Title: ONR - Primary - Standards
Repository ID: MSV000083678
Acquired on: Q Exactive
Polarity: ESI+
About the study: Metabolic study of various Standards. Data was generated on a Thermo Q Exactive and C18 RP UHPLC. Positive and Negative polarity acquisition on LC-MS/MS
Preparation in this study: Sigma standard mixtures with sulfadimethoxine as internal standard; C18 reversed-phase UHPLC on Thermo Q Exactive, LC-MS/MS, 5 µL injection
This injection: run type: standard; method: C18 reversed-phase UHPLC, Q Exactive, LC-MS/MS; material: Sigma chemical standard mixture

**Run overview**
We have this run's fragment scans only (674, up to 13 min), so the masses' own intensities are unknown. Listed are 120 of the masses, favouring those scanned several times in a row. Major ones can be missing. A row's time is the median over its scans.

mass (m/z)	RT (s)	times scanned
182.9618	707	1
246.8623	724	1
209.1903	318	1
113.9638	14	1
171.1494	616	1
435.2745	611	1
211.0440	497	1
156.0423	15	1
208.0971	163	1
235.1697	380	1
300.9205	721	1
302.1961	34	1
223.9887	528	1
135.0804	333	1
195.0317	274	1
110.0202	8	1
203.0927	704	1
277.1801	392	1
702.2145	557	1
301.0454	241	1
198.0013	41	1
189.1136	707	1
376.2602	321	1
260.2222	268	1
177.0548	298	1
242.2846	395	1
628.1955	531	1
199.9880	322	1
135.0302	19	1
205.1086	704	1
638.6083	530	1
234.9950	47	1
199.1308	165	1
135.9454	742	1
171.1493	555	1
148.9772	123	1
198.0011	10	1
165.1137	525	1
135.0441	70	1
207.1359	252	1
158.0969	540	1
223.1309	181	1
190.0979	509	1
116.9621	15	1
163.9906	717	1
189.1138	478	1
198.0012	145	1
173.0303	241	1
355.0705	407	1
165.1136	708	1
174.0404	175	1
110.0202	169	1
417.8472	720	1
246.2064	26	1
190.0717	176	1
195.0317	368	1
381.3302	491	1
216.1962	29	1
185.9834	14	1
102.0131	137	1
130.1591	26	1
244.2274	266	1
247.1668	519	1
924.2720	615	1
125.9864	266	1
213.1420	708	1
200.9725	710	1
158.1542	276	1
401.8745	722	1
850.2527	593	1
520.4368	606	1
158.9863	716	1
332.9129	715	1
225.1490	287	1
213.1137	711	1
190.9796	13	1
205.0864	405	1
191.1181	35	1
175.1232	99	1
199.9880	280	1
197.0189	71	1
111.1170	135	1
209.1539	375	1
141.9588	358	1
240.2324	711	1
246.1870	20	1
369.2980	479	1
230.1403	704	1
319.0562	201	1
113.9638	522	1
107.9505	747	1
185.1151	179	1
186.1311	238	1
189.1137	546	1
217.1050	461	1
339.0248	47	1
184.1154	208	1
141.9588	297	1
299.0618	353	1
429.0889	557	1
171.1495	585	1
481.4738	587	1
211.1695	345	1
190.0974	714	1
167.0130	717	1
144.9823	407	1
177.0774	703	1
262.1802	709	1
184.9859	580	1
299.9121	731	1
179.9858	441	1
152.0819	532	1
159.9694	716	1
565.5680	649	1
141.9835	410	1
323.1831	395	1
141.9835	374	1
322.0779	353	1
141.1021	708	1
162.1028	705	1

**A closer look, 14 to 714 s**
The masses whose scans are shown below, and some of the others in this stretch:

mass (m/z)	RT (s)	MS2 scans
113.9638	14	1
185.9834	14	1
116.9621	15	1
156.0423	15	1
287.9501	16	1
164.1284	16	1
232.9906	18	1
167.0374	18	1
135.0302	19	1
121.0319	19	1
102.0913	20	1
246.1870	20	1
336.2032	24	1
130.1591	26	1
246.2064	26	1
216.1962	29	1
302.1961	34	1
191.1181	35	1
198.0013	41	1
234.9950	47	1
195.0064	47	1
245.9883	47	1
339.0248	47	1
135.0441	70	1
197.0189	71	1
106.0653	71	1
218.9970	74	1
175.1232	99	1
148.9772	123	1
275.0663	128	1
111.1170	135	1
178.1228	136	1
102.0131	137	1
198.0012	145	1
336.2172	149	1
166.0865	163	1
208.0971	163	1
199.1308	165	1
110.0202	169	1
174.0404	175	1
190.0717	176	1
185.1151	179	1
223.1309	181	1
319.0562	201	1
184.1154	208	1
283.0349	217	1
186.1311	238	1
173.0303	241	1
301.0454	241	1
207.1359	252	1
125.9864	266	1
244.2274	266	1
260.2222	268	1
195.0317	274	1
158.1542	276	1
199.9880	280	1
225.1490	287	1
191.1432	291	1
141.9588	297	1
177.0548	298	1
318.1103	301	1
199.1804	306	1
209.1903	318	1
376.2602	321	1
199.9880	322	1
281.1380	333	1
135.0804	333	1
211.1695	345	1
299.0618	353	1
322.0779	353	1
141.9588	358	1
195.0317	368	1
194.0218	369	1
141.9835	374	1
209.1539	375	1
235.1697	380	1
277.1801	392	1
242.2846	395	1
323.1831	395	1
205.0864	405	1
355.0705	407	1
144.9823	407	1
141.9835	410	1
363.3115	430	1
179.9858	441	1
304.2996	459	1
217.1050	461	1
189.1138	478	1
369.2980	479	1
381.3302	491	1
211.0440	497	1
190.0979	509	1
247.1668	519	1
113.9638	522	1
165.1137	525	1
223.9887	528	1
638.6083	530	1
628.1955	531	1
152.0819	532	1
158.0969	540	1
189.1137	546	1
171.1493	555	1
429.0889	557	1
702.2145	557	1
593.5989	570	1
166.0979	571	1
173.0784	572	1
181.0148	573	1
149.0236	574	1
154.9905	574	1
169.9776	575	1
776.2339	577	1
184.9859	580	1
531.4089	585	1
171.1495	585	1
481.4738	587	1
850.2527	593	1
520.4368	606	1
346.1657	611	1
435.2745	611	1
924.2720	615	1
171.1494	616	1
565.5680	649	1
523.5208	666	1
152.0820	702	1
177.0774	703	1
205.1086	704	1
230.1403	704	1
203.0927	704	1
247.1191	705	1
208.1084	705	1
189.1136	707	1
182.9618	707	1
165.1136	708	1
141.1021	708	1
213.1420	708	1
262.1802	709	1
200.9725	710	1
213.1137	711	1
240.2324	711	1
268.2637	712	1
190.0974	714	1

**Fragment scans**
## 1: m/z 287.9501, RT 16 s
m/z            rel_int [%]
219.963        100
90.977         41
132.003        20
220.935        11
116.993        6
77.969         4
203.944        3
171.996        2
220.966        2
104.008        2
Reads as inorganic or metal-containing ion. Confidence 0.65.

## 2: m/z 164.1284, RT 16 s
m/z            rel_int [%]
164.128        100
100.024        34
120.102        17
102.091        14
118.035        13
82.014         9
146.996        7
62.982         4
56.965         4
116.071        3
Tentative composition C7H18NO3+. Another ion of the same compound would help confirm this.

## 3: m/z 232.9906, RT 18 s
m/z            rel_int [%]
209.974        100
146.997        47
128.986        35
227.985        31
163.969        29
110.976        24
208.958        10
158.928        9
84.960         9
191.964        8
Reads as inorganic or metal-containing ion. Confidence 0.65.

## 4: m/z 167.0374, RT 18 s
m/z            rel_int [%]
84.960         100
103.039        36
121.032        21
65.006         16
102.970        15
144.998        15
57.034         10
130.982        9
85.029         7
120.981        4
Tentative composition C5H11O4S+. The call may need more than this one scan. Much of the strong signal is not assigned to this ion.

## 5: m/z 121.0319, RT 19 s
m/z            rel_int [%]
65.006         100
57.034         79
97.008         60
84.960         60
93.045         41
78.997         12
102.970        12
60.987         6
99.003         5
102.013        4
Formula: undetermined. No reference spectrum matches.

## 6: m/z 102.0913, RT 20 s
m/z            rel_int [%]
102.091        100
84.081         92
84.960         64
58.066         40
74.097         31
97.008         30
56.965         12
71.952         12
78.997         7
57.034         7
Ion formula C5H12NO+; adduct and structure open. May be an in-source fragment. Confidence 0.99.
Peaks: 57.034 = C3H5O+; 58.066 = C3H8N+; 74.097 = C4H12N+; 84.081 = C5H10N+; 102.091 = C5H12NO+ precursor

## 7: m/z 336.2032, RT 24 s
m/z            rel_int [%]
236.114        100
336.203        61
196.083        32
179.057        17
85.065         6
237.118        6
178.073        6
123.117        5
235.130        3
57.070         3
Formula: undetermined. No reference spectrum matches.

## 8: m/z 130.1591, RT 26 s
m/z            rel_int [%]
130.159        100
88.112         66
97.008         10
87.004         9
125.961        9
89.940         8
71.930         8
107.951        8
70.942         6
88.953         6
Ion formula C8H20N+; adduct and structure open. Confidence 0.97. Class: Organonitrogen compounds.
Peaks: 88.112 = C5H14N+; 130.159 = C8H20N+ precursor

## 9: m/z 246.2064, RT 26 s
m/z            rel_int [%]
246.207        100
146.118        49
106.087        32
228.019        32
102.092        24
Ion formula C13H28NO3+; adduct and structure open. Confidence 0.99.
Candidates, with the chance of each: CC1(C)CC(O)CC(C)(C)N1CCOCCO as [M+H]+ (in silico) (6%); CC1(C)CC(O)CC(C)(C)[N+]1(CCO)CCO as [M]+ (4%); something else (90%)
Peaks: 102.092 = C5H12NO+; 106.087 = C4H12NO2+; 146.118 = C7H16NO2+; 246.207 = C13H28NO3+ precursor

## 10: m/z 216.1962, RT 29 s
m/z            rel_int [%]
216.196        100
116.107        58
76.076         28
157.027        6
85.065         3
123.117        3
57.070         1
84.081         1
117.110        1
Likely formula C12H25NO2 ([M+H]+, ion C12H26NO2+). Confidence 0.99.
Peaks: 76.076 = C3H10NO+; 85.065 = C5H9O+; 116.107 = C6H14NO+; 123.117 = C9H15+; 216.196 = C12H26NO2+ precursor

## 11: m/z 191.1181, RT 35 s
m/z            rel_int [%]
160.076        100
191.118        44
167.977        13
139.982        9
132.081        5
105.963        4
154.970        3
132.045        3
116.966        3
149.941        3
Likely formula C11H14N2O ([M+H]+, ion C11H15N2O+). Confidence 0.74.
Candidates for C11H14N2O [M+H]+, with the chance of each: N-Methylserotonin, CNCCc1c[nH]c2ccc(O)cc12 (16%); 3-(1,3-benzoxazol-2-yl)-N-methylpropan-1-amine, CNCCCc1nc2ccccc2o1 (8%); 2-HO-NMT, CNCCC1C(=O)Nc2ccccc21 (8%); something else (68%)
Peaks: 132.081 = C9H10N+; 160.076 = C10H10NO+; 191.118 = C11H15N2O+ precursor

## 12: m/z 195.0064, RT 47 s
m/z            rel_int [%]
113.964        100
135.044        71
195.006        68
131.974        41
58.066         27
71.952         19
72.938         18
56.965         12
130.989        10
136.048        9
Reads as inorganic or metal-containing ion. Confidence 0.65.

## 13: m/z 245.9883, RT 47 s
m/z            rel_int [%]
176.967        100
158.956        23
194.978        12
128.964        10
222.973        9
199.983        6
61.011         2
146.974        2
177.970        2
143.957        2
Reads as inorganic or metal-containing ion. Confidence 0.80.

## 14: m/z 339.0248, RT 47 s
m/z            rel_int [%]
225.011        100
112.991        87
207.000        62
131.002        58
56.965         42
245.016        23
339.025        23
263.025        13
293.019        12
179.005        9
Neutral losses: CH2O2 to 293.019. Tentative formulas, best first: C8H11N4O9S+ 0.27. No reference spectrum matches.

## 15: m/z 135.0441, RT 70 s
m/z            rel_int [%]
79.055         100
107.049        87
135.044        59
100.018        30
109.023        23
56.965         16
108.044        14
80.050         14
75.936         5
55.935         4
Tentative composition C8H7O2+. The call may need more than this one scan. Confidence 0.84.
Candidates, with the chance of each: Mandelic acid, O=C(O)C(O)c1ccccc1 as [M+H-H2O]+ (17%); 6-Methylsalicylic acid, Cc1cccc(O)c1C(=O)O as [M+H-H2O]+ (3%); Phthalaldehyde, O=Cc1ccccc1C=O as [M+H]+ (3%); 4-Methylsalicylic acid, Cc1ccc(C(=O)O)c(O)c1 as [M+H-H2O]+ (3%); Phthalide, O=C1OCc2ccccc21 as [M+H]+ (3%); something else (71%)
Peaks: 79.055 = C6H7+; 107.049 = C7H7O+; 135.044 = C8H7O2+ precursor

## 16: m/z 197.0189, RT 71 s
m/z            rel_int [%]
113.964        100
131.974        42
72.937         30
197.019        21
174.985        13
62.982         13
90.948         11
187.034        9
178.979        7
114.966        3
Reads as inorganic or metal-containing ion. Confidence 0.80.

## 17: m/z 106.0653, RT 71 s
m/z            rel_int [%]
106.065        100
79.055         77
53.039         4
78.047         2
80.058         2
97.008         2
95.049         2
Ion formula C7H8N+; adduct and structure open. Confidence 0.99.
Peaks: 53.039 = C4H5+; 79.055 = C6H7+; 106.065 = C7H8N+ precursor

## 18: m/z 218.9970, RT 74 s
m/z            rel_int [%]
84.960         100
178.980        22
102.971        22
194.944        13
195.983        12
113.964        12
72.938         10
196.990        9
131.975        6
Reads as inorganic or metal-containing ion. Confidence 0.65.

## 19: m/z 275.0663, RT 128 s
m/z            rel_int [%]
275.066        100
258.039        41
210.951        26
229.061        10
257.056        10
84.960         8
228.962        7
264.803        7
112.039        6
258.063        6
Tentative composition C13H11N2O5+. Confidence 0.84.
Peaks: 112.039 = C5H6NO2+; 229.061 = C12H9N2O3+; 257.056 = C13H9N2O4+; 258.039 = C13H8NO5+; 258.063 = C13H10N2O4+•; 275.066 = C13H11N2O5+ precursor

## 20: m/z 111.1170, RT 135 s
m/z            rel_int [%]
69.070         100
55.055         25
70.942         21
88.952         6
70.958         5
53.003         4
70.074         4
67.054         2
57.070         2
Ion formula C8H15+; adduct and structure open. Confidence 1.00.
Peaks: 55.055 = C4H7+; 69.070 = C5H9+

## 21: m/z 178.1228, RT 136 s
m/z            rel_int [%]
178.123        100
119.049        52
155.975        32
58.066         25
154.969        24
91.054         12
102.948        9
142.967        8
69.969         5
Ion formula C11H16NO+; adduct and structure open. Confidence 1.00.
Candidates for C11H16NO [M]+, with the chance of each: trimethyl(phenacyl)azanium, C[N+](C)(C)CC(=O)c1ccccc1 (23%); (3-formylphenyl)methyl-trimethylazanium, C[N+](C)(C)Cc1cccc(C=O)c1 (18%); (2-formylphenyl)methyl-trimethylazanium, C[N+](C)(C)Cc1ccccc1C=O (17%); (4-formylphenyl)methyl-trimethylazanium, C[N+](C)(C)Cc1ccc(C=O)cc1 (4%); something else (38%)
Peaks: 58.066 = C3H8N+; 91.054 = C7H7+; 119.049 = C8H7O+; 178.123 = C11H16NO+ precursor

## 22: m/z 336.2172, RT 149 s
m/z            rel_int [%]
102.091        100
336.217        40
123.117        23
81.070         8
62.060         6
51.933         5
Tentative composition C19H30NO4+. Confidence 0.87.
Peaks: 62.060 = C2H8NO+; 81.070 = C6H9+; 102.091 = C5H12NO+; 123.117 = C9H15+; 336.217 = C19H30NO4+ precursor

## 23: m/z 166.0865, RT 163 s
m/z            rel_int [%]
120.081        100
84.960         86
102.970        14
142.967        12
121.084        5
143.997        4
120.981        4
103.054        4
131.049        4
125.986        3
[M+H]+ of C9H11NO2; a weak lead is Phenylalanine, NC(Cc1ccccc1)C(=O)O or something close to it. Much of the strong signal is not assigned to this ion.

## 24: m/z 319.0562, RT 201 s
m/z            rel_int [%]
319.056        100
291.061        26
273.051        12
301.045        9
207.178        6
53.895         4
The ion is best explained as C14H11N2O7+.
Peaks: 273.051 = C13H9N2O5+; 291.061 = C13H11N2O6+; 301.045 = C14H9N2O6+; 319.056 = C14H11N2O7+ precursor

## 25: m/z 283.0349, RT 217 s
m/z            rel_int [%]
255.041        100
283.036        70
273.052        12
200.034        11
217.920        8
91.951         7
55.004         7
Tentative composition C14H7N2O5+. Confidence 0.74.
Peaks: 200.034 = C11H6NO3+; 255.041 = C13H7N2O4+; 283.036 = C14H7N2O5+ precursor

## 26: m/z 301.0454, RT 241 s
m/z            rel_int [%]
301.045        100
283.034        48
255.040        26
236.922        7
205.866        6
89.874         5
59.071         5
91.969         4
Neutral losses: H2O to 283.034, CH2O2 to 255.040. Tentative formulas, best first: C14H9N2O6+ 0.87. If right, neutral C14H8N2O6, [M+H]+. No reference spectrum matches.

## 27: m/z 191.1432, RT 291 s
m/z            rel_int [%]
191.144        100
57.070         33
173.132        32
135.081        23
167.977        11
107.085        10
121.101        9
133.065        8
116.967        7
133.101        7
Likely formula C13H18O ([M+H]+, ion C13H19O+). Confidence 0.81.
Candidates for C13H18O [M+H]+, with the chance of each: 2-tert-butyl-4,6-dimethylbenzaldehyde, Cc1cc(C)c(C=O)c(C(C)(C)C)c1 (6%); 2-tert-butyl-4,5-dimethylbenzaldehyde, Cc1cc(C=O)c(C(C)(C)C)cc1C (5%); something else (89%)
Peaks: 57.070 = C4H9+; 107.085 = C8H11+; 121.101 = C9H13+; 133.065 = C9H9O+; 133.101 = C10H13+; 135.081 = C9H11O+; 173.132 = C13H17+; 191.144 = C13H19O+ precursor

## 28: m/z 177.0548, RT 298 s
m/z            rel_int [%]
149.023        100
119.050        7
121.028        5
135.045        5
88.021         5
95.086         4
Ion formula C10H9O3+; adduct and structure open. Confidence 0.96.
Peaks: 119.050 = C8H7O+; 121.028 = C7H5O2+; 135.045 = C8H7O2+; 149.023 = C8H5O3+

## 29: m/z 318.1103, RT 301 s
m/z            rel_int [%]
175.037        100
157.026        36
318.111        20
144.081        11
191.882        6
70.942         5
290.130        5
Tentative formulas, best first: C18H15F3NO+ 0.51. If right, neutral C18H14F3NO, [M+H]+. Assuming C18H15F3NO+: assigned product ions: 175.037 C8H6F3O+, 157.026 C8H4F3+, 144.081 C10H10N+. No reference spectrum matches.

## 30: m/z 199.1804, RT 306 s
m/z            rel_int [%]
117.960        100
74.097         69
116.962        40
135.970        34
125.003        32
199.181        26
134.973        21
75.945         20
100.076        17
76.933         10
Tentative composition C11H23N2O+. Much of the strong signal is not assigned to this ion.

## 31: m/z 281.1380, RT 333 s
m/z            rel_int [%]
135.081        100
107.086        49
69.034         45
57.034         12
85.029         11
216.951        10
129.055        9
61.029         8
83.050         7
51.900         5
Ion formula C15H21O5+; adduct and structure open. Confidence 1.00.
Candidates for C15H22O6 [M+H-H2O]+, with the chance of each: Cc1ccc(C2OC(CO)C(O)C(C(O)CO)O2)cc1C (27%); Cc1ccc(C2OCC(O)C(C(O)C(O)CO)O2)cc1C (9%); Cc1ccc(C2OCC(O)C(C(O)C(O)CO)O2)c(C)c1 (7%); something else (57%)
Peaks: 57.034 = C3H5O+; 61.029 = C2H5O2+; 69.034 = C4H5O+; 83.050 = C5H7O+; 85.029 = C4H5O2+; 107.086 = C8H11+; 129.055 = C6H9O3+; 135.081 = C9H11O+

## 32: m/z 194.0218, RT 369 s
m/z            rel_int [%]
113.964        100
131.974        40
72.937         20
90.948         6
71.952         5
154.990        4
Reads as inorganic or metal-containing ion. Confidence 0.80.

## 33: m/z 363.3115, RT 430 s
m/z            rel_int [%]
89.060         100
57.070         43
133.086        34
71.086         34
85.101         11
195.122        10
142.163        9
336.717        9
Level 3: C20H42O5 | [M+H]+ | 3,6,9,12-Tetraoxatetracosan-1-ol or isomer | CCCCCCCCCCCCOCCOCCOCCOCCO Branching and double-bond position are not determined by this spectrum.
Peaks: 57.070 = C4H9+; 71.086 = C5H11+; 85.101 = C6H13+; 195.122 = C8H19O5+

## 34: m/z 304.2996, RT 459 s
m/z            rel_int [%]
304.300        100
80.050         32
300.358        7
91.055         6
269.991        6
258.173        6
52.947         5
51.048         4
Ion formula C21H38N+; adduct and structure open. Confidence 0.99. Class: Pyridines and derivatives.
Peaks: 80.050 = C5H6N+; 91.055 = C7H7+; 304.300 = C21H38N+ precursor

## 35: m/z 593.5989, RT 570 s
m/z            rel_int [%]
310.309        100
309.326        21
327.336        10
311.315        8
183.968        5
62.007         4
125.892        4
Likely CCCCCCCCCCCCCCCCCC(=O)NCCNC(=O)CCCCCCCCCCCCCCCCC or a close isomer (C38H76N2O2, [M+H]+). Confidence 0.75. Class: Fatty Acyls.
Peaks: 309.326 = C20H41N2+; 310.309 = C20H40NO+; 327.336 = C20H43N2O+

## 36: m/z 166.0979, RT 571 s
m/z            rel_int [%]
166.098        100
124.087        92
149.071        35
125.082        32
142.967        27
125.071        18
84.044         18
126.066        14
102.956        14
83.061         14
Likely formula C8H11N3O ([M+H]+, ion C8H12N3O+). Confidence 0.83.
Candidates for C8H11N3O [M+H]+, with the chance of each: N-(2,5-dimethylpyrimidin-4-yl)acetamide, CC(=O)Nc1nc(C)ncc1C (in silico) (8%); N-(4,6-dimethylpyrimidin-2-yl)acetamide, CC(=O)Nc1nc(C)cc(C)n1 (4%); something else (88%)
Peaks: 83.061 = C4H7N2+; 84.044 = C4H6NO+; 124.087 = C6H10N3+; 125.071 = C6H9N2O+; 126.066 = C5H8N3O+; 149.071 = C8H9N2O+; 166.098 = C8H12N3O+ precursor

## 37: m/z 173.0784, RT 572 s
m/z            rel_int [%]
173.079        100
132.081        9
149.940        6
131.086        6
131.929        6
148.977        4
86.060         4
Reads as inorganic or metal-containing ion. This scan alone may not settle the call. Confidence 0.78.

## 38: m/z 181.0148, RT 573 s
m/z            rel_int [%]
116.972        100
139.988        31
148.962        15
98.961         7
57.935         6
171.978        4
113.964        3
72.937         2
Reads as inorganic or metal-containing ion. Confidence 0.80.

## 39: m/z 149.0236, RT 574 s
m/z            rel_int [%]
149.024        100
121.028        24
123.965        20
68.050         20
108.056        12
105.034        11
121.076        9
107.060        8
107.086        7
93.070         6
Tentative composition C8H5O3+.

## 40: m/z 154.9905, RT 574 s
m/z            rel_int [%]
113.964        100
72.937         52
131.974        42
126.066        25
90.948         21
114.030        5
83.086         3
Reads as inorganic or metal-containing ion. Confidence 0.80.

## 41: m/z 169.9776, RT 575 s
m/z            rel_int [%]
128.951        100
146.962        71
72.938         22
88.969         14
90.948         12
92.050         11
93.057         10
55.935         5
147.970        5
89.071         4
Reads as inorganic or metal-containing ion. Confidence 0.80.

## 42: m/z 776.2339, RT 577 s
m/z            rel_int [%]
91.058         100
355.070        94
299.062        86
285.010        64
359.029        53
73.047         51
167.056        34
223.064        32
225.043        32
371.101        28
Reads as siloxane background ion. Confidence 0.95.

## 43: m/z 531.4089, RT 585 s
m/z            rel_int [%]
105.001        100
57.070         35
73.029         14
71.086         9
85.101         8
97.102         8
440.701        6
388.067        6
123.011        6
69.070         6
Likely CCCCCCCCCCCCOC(=O)CCSCCC(=O)OCCCCCCC(O)CCCCC or a close isomer (C30H58O5S, [M+H]+). Confidence 0.85. Class: Carboxylic acids and derivatives.
Peaks: 57.070 = C4H9+; 69.070 = C5H9+; 71.086 = C5H11+; 73.029 = C3H5O2+; 85.101 = C6H13+; 97.102 = C7H13+; 105.001 = C3H5O2S+; 123.011 = C3H7O3S+

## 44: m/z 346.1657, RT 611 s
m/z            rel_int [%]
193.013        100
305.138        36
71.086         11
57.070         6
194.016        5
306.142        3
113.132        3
Level 4: C19H24NO5+.
Peaks: 57.070 = C4H9+; 71.086 = C5H11+; 193.013 = C9H5O5+; 305.138 = C17H21O5+

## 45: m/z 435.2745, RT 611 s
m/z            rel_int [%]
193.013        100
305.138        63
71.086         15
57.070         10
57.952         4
Likely formula C25H38O6 ([M+H]+, ion C25H39O6+). Confidence 0.98. Class: Benzene and substituted derivatives.
Candidates for C25H38O6 [M+H]+, with the chance of each: 2,5-bis(2-ethylhexoxycarbonyl)benzoic acid, CCCCC(CC)COC(=O)c1ccc(C(=O)OCC(CC)CCCC)c(C(=O)O)c1 (10%); 2,4-Di-(2-ethylhexyl) trimellitate, CCCCC(CC)COC(=O)c1ccc(C(=O)O)c(C(=O)OCC(CC)CCCC)c1 (6%); 3,4-bis(2-ethylhexoxycarbonyl)benzoic acid, CCCCC(CC)COC(=O)c1ccc(C(=O)O)cc1C(=O)OCC(CC)CCCC (6%); 2,5-bis(octoxycarbonyl)benzoic acid, CCCCCCCCOC(=O)c1ccc(C(=O)OCCCCCCCC)c(C(=O)O)c1 (4%); something else (74%)
Peaks: 57.070 = C4H9+; 71.086 = C5H11+; 193.013 = C9H5O5+; 305.138 = C17H21O5+

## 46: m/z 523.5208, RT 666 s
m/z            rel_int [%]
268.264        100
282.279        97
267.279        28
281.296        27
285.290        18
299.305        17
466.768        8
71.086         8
Likely formula C33H66N2O2 ([M+H]+, ion C33H67N2O2+). Confidence 0.97. Class: Fatty Acyls.
Candidates for C33H66N2O2 [M+H]+, with the chance of each: N-[(hexadecanoylamino)methyl]hexadecanamide, CCCCCCCCCCCCCCCC(=O)NCNC(=O)CCCCCCCCCCCCCCC (11%); CCCCCCCCCCCCCCCC(=O)NCCNC(=O)CCCCCCCCCCCCCC (in silico) (7%); N-[3-(pentadecanoylamino)propyl]pentadecanamide, CCCCCCCCCCCCCCC(=O)NCCCNC(=O)CCCCCCCCCCCCCC (4%); something else (78%)
Peaks: 71.086 = C5H11+; 267.279 = C17H35N2+; 268.264 = C17H34NO+; 281.296 = C18H37N2+; 282.279 = C18H36NO+; 285.290 = C17H37N2O+; 299.305 = C18H39N2O+

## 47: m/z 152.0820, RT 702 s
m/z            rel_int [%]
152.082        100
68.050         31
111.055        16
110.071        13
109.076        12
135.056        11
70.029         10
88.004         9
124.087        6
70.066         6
Tentative composition C7H10N3O+. Confidence 0.72.
Peaks: 68.050 = C4H6N+; 70.029 = C3H4NO+; 70.066 = C4H8N+; 109.076 = C6H9N2+; 110.071 = C5H8N3+; 111.055 = C5H7N2O+; 124.087 = C6H10N3+; 135.056 = C7H7N2O+; 152.082 = C7H10N3O+ precursor

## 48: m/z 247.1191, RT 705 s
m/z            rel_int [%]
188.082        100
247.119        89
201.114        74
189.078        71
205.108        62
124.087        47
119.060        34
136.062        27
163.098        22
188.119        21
Ion formula C12H15N4O2+; adduct and structure open. Confidence 0.93.
Peaks: 119.060 = C7H7N2+; 124.087 = C6H10N3+; 163.098 = C8H11N4+; 188.082 = C10H10N3O+; 188.119 = C11H14N3+; 189.078 = C9H9N4O+; 201.114 = C11H13N4+; 205.108 = C10H13N4O+; 247.119 = C12H15N4O2+ precursor

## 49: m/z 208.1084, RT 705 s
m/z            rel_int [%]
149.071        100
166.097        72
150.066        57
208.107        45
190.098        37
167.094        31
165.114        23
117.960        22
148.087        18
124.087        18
Likely formula C10H13N3O2 ([M+H]+, ion C10H14N3O2+). Confidence 0.82.
Peaks: 124.087 = C6H10N3+; 148.087 = C8H10N3+; 149.071 = C8H9N2O+; 150.066 = C7H8N3O+; 166.097 = C8H12N3O+; 167.094 = C9H13NO2+•; 190.098 = C10H12N3O+; 208.107 = C10H14N3O2+ precursor

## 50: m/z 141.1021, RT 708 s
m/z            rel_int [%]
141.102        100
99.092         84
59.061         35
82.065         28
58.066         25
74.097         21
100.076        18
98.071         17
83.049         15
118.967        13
Ion formula C7H13N2O+; adduct and structure open. Confidence 1.00.
Peaks: 58.066 = C3H8N+; 59.061 = C2H7N2+; 74.097 = C4H12N+; 82.065 = C5H8N+; 83.049 = C5H7O+; 99.092 = C5H11N2+; 100.076 = C5H10NO+; 141.102 = C7H13N2O+ precursor

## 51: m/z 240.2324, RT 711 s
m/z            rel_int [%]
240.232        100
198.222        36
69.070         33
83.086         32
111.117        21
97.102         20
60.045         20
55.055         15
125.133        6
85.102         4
Ion formula C15H30NO+; adduct and structure open. Confidence 1.00.
Peaks: 55.055 = C4H7+; 60.045 = C2H6NO+; 69.070 = C5H9+; 83.086 = C6H11+; 85.102 = C6H13+; 97.102 = C7H13+; 111.117 = C8H15+; 125.133 = C9H17+; 198.222 = C13H28N+; 240.232 = C15H30NO+ precursor

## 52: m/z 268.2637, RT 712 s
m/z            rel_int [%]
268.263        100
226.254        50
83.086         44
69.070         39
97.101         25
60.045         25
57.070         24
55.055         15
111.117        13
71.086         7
Ion formula C17H34NO+; adduct and structure open. Confidence 1.00.
Peaks: 55.055 = C4H7+; 57.070 = C4H9+; 60.045 = C2H6NO+; 69.070 = C5H9+; 71.086 = C5H11+; 83.086 = C6H11+; 97.101 = C7H13+; 111.117 = C8H15+; 226.254 = C15H32N+; 268.263 = C17H34NO+ precursor

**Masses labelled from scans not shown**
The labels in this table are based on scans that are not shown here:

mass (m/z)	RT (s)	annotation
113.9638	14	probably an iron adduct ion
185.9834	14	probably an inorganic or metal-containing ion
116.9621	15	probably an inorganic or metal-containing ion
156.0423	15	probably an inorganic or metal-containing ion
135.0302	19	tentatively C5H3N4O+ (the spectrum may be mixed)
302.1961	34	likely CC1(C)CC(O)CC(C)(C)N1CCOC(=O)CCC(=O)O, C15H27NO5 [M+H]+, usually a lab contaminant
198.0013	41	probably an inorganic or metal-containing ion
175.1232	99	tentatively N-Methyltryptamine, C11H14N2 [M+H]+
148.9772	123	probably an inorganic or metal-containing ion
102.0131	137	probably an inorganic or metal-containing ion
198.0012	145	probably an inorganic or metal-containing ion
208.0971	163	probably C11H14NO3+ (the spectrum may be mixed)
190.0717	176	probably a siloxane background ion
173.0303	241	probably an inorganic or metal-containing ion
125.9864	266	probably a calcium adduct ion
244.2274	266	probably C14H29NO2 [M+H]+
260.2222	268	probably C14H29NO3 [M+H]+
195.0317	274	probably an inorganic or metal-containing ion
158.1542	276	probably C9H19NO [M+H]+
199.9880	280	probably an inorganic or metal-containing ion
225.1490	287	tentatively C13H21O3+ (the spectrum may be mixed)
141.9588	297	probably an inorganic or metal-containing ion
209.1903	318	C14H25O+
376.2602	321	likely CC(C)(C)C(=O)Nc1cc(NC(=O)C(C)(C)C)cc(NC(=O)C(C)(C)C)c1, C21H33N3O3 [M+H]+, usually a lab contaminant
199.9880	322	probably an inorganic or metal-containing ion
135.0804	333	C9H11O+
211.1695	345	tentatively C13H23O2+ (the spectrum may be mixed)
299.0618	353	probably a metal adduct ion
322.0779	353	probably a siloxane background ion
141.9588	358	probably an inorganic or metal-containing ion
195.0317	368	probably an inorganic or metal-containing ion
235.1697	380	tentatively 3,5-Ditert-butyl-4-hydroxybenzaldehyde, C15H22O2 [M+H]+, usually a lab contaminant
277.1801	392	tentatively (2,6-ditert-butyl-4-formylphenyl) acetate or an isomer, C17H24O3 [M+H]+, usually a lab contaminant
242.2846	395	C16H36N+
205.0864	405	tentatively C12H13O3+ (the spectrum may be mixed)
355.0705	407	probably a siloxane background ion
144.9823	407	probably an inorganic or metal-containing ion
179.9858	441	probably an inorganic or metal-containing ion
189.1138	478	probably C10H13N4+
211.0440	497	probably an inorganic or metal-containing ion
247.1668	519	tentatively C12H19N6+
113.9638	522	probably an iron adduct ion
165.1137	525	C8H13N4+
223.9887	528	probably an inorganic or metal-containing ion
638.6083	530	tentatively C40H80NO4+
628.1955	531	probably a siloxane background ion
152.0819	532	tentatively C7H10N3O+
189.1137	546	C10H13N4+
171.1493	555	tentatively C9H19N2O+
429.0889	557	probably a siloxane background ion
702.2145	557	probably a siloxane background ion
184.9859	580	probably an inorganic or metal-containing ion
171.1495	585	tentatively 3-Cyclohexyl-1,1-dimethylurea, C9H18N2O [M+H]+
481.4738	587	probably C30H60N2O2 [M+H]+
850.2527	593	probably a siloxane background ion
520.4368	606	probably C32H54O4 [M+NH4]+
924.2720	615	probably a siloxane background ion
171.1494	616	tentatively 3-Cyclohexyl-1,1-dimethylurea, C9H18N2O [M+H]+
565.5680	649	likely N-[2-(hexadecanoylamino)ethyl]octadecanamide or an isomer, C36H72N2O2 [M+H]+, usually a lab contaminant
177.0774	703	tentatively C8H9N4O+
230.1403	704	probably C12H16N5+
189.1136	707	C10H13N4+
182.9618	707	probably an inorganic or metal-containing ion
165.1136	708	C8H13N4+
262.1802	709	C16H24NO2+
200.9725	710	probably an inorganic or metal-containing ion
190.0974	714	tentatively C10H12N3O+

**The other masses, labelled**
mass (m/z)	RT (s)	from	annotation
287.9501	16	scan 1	probably an inorganic or metal-containing ion
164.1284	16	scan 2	tentatively C7H18NO3+
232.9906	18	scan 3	probably an inorganic or metal-containing ion
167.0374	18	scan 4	tentatively C5H11O4S+ (the spectrum may be mixed)
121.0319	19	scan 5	unknown
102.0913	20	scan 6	C5H12NO+
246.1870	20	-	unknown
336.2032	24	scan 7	unknown
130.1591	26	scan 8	C8H20N+
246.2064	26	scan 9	C13H28NO3+
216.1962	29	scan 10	probably C12H25NO2 [M+H]+
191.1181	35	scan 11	probably C11H14N2O [M+H]+
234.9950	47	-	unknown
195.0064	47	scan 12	probably an inorganic or metal-containing ion
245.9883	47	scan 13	probably an inorganic or metal-containing ion
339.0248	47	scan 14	unknown
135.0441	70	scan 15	tentatively C8H7O2+
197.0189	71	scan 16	probably an inorganic or metal-containing ion
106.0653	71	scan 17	C7H8N+
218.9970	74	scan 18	probably an inorganic or metal-containing ion
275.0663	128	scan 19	tentatively C13H11N2O5+
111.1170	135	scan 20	C8H15+
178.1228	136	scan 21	C11H16NO+
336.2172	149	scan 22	tentatively C19H30NO4+
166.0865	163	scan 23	tentatively Phenylalanine or an isomer, C9H11NO2 [M+H]+ (the spectrum may be mixed)
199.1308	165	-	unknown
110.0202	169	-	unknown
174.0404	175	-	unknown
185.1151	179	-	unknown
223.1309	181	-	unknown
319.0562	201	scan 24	C14H11N2O7+
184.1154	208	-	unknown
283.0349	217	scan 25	tentatively C14H7N2O5+
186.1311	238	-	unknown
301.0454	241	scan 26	unknown
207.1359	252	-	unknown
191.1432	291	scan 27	probably C13H18O [M+H]+
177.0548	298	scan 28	C10H9O3+
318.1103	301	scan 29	unknown
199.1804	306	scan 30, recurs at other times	tentatively C11H23N2O+ (the spectrum may be mixed) (perhaps background, or a peak's tail)
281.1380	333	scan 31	C15H21O5+
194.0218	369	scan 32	probably an inorganic or metal-containing ion
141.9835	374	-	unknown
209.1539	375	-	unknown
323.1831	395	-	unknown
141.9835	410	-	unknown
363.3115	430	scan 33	tentatively 3,6,9,12-Tetraoxatetracosan-1-ol or an isomer, C20H42O5 [M+H]+, usually a lab contaminant
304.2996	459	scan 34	C21H38N+
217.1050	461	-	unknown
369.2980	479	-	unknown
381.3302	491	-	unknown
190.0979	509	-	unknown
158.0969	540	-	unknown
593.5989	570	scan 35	likely CCCCCCCCCCCCCCCCCC(=O)NCCNC(=O)CCCCCCCCCCCCCCCCC or an isomer, C38H76N2O2 [M+H]+, usually a lab contaminant
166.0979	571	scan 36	probably C8H11N3O [M+H]+
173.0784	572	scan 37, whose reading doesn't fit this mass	unknown
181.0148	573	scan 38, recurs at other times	probably an inorganic or metal-containing ion (perhaps background, or a peak's tail)
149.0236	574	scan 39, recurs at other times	tentatively C8H5O3+ (perhaps background, or a peak's tail)
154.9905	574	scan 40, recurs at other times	probably an inorganic or metal-containing ion (perhaps background, or a peak's tail)
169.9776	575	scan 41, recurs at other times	probably an inorganic or metal-containing ion (perhaps background, or a peak's tail)
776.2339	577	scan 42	probably a siloxane background ion
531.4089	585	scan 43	likely CCCCCCCCCCCCOC(=O)CCSCCC(=O)OCCCCCCC(O)CCCCC or an isomer, C30H58O5S [M+H]+, usually a lab contaminant
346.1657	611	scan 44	C19H24NO5+
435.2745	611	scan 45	probably C25H38O6 [M+H]+
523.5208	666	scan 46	probably C33H66N2O2 [M+H]+
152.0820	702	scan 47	tentatively C7H10N3O+
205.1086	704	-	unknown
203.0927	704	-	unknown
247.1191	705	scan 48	C12H15N4O2+
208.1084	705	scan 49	probably C10H13N3O2 [M+H]+
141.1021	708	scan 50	C7H13N2O+
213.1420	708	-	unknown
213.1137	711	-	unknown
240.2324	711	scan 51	C15H30NO+
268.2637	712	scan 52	C17H34NO+